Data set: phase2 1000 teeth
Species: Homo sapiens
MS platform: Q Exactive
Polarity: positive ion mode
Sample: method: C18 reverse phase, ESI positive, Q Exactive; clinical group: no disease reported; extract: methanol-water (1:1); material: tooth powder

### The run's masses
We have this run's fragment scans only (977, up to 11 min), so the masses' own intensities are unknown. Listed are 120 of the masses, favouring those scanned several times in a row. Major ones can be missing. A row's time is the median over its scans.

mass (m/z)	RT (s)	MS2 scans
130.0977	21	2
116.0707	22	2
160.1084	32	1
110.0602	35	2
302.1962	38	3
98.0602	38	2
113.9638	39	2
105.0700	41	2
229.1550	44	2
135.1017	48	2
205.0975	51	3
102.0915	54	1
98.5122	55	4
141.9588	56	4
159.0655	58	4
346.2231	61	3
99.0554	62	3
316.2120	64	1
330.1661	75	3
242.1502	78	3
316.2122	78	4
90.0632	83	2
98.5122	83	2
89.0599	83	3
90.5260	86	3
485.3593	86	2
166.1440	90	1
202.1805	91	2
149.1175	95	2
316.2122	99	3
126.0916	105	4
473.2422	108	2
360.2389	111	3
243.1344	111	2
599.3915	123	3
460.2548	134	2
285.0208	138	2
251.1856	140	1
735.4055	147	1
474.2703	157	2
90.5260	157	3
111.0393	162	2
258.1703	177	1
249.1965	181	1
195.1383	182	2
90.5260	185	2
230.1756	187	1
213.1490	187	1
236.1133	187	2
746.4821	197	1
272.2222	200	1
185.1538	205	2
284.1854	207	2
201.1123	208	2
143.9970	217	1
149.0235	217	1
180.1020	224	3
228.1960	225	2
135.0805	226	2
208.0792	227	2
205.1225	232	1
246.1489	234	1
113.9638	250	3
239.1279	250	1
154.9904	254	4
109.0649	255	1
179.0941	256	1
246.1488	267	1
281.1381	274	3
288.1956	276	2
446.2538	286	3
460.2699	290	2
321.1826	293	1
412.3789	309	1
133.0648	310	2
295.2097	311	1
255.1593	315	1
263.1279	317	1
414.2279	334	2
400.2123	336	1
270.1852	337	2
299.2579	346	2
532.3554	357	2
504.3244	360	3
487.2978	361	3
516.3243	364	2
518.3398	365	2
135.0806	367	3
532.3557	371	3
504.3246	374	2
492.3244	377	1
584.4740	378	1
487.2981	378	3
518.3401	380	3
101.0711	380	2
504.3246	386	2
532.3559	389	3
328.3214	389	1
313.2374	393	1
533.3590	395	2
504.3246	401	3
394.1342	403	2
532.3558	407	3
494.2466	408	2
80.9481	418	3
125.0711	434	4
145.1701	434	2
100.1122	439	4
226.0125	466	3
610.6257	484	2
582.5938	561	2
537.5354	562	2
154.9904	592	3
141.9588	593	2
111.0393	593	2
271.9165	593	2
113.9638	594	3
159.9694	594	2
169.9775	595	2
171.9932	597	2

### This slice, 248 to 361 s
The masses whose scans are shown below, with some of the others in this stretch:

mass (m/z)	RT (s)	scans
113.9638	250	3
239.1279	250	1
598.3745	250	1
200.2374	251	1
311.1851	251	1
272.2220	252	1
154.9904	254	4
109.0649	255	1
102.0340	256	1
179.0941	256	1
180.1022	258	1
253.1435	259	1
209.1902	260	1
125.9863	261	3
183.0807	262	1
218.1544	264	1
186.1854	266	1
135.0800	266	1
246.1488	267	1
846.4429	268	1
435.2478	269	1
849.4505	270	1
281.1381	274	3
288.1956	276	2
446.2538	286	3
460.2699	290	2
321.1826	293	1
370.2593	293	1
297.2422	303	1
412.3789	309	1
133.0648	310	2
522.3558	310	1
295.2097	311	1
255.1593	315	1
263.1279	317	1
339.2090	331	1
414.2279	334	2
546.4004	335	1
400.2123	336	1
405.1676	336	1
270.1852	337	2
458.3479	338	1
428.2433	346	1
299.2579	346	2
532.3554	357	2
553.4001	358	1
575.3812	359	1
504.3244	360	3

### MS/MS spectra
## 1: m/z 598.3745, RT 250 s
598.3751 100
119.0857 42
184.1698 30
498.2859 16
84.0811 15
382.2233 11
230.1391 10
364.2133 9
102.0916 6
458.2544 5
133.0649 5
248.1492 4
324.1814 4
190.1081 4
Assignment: Tentative formulas, best first: C35H52NO7+, score 0.83. Assuming C35H52NO7+: peaks explained: 498.2859 C29H40NO6+, 458.2544 C26H36NO6+, 382.2233 C20H32NO6+, 364.2133 C20H30NO5+, 324.1814 C17H26NO5+, 248.1492 C11H22NO5+, 230.1391 C11H20NO4+, 190.1081 C8H16NO4+, 184.1698 C11H22NO+, 133.0649 C9H9O+, 119.0857 C9H11+, 102.0916 C5H12NO+, 84.0811 C5H10N+.

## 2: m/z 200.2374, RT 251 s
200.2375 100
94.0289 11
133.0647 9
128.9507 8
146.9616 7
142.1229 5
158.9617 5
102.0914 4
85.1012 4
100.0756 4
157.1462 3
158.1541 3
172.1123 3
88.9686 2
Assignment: Ion formula probably C13H30N+. The call may need more than this one scan.

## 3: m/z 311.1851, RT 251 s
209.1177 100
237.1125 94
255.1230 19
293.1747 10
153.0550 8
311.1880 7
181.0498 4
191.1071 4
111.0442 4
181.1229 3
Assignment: Likely formula C17H26O5 ([M+H]+, ion C17H27O5+). Estimated probability 0.83.
Peak assignments:
153.0550 C8H9O3+ (loss of C9H18O2)
181.0498 C9H9O4+ (loss of C8H18O)
209.1177 C12H17O3+ (loss of C5H10O2)
237.1125 C13H17O4+ (loss of C4H10O)
255.1230 C13H19O5+ (loss of C4H8)
293.1747 C17H25O4+ (loss of H2O)
311.1880 C17H27O5+ precursor

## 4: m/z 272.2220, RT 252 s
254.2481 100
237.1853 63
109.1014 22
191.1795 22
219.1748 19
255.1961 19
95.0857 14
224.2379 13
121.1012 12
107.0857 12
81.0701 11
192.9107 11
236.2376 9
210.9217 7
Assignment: Likely formula C15H26O3 ([M+NH4]+, ion C15H30NO3+). Estimated probability 0.97.
Peak assignments:
81.0701 C6H9+ (loss of C9H21NO3)
95.0857 C7H11+ (loss of C8H19NO3)
107.0857 C8H11+
109.1014 C8H13+ (loss of C7H17NO3)
121.1012 C9H13+
191.1795 C14H23+
219.1748 C15H23O+ (loss of 2 H2O + NH3)
237.1853 C15H25O2+ (loss of H2O + NH3)
255.1961 C15H27O3+ (loss of NH3)

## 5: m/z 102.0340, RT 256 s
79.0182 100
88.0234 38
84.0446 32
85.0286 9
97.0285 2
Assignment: Not annotated.

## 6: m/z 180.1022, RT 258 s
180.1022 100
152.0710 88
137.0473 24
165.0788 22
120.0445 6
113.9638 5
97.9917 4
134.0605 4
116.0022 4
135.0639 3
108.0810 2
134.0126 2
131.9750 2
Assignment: Tentatively ethyl 4-(methylamino)benzoate, CCOC(=O)c1ccc(NC)cc1 (C10H13NO2, [M+H]+). Estimated probability 0.54. Likely class: Benzene and substituted derivatives.
Candidates for C10H13NO2 [M+H]+, with the chance of each:
ethyl 4-(methylamino)benzoate, CCOC(=O)c1ccc(NC)cc1: 54%
other: 46%
Peak assignments:
120.0445 C7H6NO+ (loss of C3H8O)
134.0605 C8H8NO+ (loss of C2H6O)
137.0473 C7H7NO2+•
152.0710 C8H10NO2+ (loss of C2H4)
165.0788 C9H11NO2+•
180.1022 C10H14NO2+ precursor

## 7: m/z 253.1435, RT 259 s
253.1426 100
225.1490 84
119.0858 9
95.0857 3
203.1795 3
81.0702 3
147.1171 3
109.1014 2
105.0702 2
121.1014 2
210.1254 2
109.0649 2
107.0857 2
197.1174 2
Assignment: Likely formula C14H20O4 ([M+H]+, ion C14H21O4+). Estimated probability 0.90.
Peak assignments:
119.0858 C9H11+ (loss of C5H10O4)
225.1490 C13H21O3+ (loss of CO)
253.1426 C14H21O4+ precursor

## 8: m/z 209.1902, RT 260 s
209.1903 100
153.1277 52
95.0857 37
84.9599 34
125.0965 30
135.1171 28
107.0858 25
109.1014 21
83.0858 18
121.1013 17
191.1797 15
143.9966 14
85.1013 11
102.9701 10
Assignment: The ion is C14H25O+. Estimated probability 1.00.
Peak assignments:
83.0858 C6H11+ (loss of C8H14O)
85.1013 C6H13+ (loss of C8H12O)
95.0857 C7H11+ (loss of C7H14O)
107.0858 C8H11+ (loss of C6H14O)
109.1014 C8H13+ (loss of C6H12O)
121.1013 C9H13+ (loss of C5H12O)
125.0965 C8H13O+ (loss of C6H12)
135.1171 C10H15+ (loss of C4H10O)
153.1277 C10H17O+ (loss of C4H8)
191.1797 C14H23+ (loss of H2O)
209.1903 C14H25O+ precursor

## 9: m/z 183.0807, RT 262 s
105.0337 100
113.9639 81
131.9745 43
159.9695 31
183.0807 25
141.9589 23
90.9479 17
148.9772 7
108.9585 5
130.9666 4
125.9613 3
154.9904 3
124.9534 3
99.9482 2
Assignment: [M+H]+ of C13H10O, probably Benzophenone, O=C(c1ccccc1)c1ccccc1. Some main peaks are unassigned, so the spectrum may be mixed.

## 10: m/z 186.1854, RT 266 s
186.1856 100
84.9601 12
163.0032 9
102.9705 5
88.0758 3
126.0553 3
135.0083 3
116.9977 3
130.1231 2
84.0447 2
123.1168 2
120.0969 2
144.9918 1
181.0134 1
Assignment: Ion formula probably C11H24NO+.

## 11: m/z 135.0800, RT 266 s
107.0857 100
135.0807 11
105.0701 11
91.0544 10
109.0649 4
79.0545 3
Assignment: Likely formula C9H10O ([M+H]+, ion C9H11O+). Estimated probability 0.88. Likely class: Benzene and substituted derivatives.
Candidates for C9H10O [M+H]+, with the chance of each:
3,4-Dimethylbenzaldehyde, Cc1ccc(C=O)cc1C: 15%
2,4-Dimethylbenzaldehyde, Cc1ccc(C=O)c(C)c1: 7%
3,5-Dimethylbenzaldehyde, Cc1cc(C)cc(C=O)c1: 4%
other: 74%
Peak assignments:
91.0544 C7H7+ (loss of C2H4O)
105.0701 C8H9+ (loss of CH2O)
107.0857 C8H11+ (loss of CO)
109.0649 C7H9O+ (loss of C2H2)
135.0807 C9H11O+ precursor

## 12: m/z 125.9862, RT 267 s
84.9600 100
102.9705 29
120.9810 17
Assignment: Probably not a sample metabolite as such: calcium adduct ion, CaC3H4NO2+. Estimated probability 0.65.

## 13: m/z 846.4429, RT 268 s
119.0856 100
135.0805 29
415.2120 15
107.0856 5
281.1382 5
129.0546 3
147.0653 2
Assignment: Tentatively Dimethyldibenzylidene sorbitol, Cc1ccc(C2OC3COC(c4ccc(C)c(C)c4)OC3C(C(O)CO)O2)cc1C or a related isomer (C24H30O6, [2M+NH4]+). Another ion of the same compound would help confirm this. Estimated probability 0.55.
Peak assignments:
107.0856 C8H11+
119.0856 C9H11+
135.0805 C9H11O+
281.1382 C15H21O5+
415.2120 C24H31O6+

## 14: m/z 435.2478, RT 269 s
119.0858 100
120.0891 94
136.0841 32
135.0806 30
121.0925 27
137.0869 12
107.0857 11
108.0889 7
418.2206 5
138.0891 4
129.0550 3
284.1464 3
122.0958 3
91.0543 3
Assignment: Fragments with one fitting formula: 135.0806 C9H11O+, 119.0858 C9H11+, 107.0857 C8H11+.

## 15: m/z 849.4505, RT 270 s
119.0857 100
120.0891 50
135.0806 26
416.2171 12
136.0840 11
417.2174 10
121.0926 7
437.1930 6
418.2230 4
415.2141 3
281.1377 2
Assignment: Fragments with one fitting formula: 135.0806 C9H11O+, 119.0857 C9H11+.

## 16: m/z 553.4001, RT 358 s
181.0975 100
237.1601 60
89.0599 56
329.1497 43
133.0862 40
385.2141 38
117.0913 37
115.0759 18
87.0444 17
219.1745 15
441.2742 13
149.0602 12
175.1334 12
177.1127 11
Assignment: Level 3: C34H52N2O4 | [M+H]+ | Antioxidant 1024 or isomer | CC(C)(C)c1cc(CCC(=O)NNC(=O)CCc2cc(C(C)(C)C)c(O)c(C(C)(C)C)c2)cc(C(C)(C)C)c1O.
Peak assignments:
149.0602 C9H9O2+
181.0975 C9H13N2O2+
219.1745 C15H23O+
237.1601 C13H21N2O2+
329.1497 C18H21N2O4+
385.2141 C22H29N2O4+ (loss of C12H24)
441.2742 C26H37N2O4+ (loss of C8H16)

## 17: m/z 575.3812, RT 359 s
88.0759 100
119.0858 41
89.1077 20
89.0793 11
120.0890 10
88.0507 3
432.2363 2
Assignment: Comes out with scan 16, and together they fit one molecule, C34H52N2O4, as [M+H]+ there and [M+Na]+ here. [M+Na]+ of C34H52N2O4, probably Antioxidant 1024, CC(C)(C)c1cc(CCC(=O)NNC(=O)CCc2cc(C(C)(C)C)c(O)c(C(C)(C)C)c2)cc(C(C)(C)C)c1O. Estimated probability 0.83. Likely class: Benzene and substituted derivatives. Another ion of the same compound would help confirm this.
Peak assignments:
88.0759 C4H10NO+
89.1077 C4H13N2+
119.0858 C9H11+

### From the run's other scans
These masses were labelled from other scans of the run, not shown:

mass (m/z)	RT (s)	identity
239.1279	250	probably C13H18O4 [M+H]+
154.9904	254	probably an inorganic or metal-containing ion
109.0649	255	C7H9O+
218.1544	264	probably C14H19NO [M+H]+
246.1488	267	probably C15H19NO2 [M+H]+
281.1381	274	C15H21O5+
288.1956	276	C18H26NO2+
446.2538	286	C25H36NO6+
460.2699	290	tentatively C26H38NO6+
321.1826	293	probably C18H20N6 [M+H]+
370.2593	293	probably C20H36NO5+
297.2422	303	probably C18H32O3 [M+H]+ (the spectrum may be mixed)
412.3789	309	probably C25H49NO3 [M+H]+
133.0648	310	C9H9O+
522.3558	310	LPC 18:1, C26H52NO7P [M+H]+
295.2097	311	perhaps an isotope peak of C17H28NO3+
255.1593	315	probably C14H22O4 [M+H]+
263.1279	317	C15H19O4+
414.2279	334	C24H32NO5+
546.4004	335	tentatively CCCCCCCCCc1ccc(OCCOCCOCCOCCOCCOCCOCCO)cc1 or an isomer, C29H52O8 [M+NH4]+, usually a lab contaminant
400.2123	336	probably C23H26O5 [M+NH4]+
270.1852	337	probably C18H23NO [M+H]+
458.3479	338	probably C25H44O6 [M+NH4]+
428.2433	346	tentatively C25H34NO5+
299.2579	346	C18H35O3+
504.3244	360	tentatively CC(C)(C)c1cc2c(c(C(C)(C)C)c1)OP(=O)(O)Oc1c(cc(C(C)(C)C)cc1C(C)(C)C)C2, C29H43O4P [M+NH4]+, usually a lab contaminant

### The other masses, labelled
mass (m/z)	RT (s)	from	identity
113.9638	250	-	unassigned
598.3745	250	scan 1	unassigned
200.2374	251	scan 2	tentatively C13H30N+
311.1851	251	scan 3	probably C17H26O5 [M+H]+
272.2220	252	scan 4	probably C15H26O3 [M+NH4]+
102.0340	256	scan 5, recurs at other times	unassigned (perhaps background, or a peak's tail)
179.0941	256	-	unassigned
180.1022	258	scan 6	tentatively ethyl 4-(methylamino)benzoate, C10H13NO2 [M+H]+
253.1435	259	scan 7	probably C14H20O4 [M+H]+
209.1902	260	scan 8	C14H25O+
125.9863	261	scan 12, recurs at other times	probably a calcium adduct ion (perhaps background, or a peak's tail)
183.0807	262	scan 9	likely Benzophenone, C13H10O [M+H]+ (the spectrum may be mixed), usually a lab contaminant
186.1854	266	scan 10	tentatively C11H24NO+
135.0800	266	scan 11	probably C9H10O [M+H]+
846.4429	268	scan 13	tentatively Dimethyldibenzylidene sorbitol or an isomer, C24H30O6 [2M+NH4]+
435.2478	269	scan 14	unassigned
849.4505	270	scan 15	unassigned
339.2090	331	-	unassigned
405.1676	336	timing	probably [M+Na]+ of the molecule that gives 400.2123 (C23H26O5)
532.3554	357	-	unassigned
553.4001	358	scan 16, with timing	probably [M+H]+ of the molecule that gives 575.3812 (likely Antioxidant 1024), usually a lab contaminant
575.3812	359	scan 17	likely Antioxidant 1024, C34H52N2O4 [M+Na]+, usually a lab contaminant

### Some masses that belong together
- At 336 s, 2 masses probably come from one molecule, C23H26O5: 400.2123 [M+NH4]+ and 405.1676 [M+Na]+.
- At 359 s, 2 masses probably come from one molecule, likely Antioxidant 1024 (C34H52N2O4), usually a lab contaminant: 575.3812 [M+Na]+ and 553.4001 [M+H]+.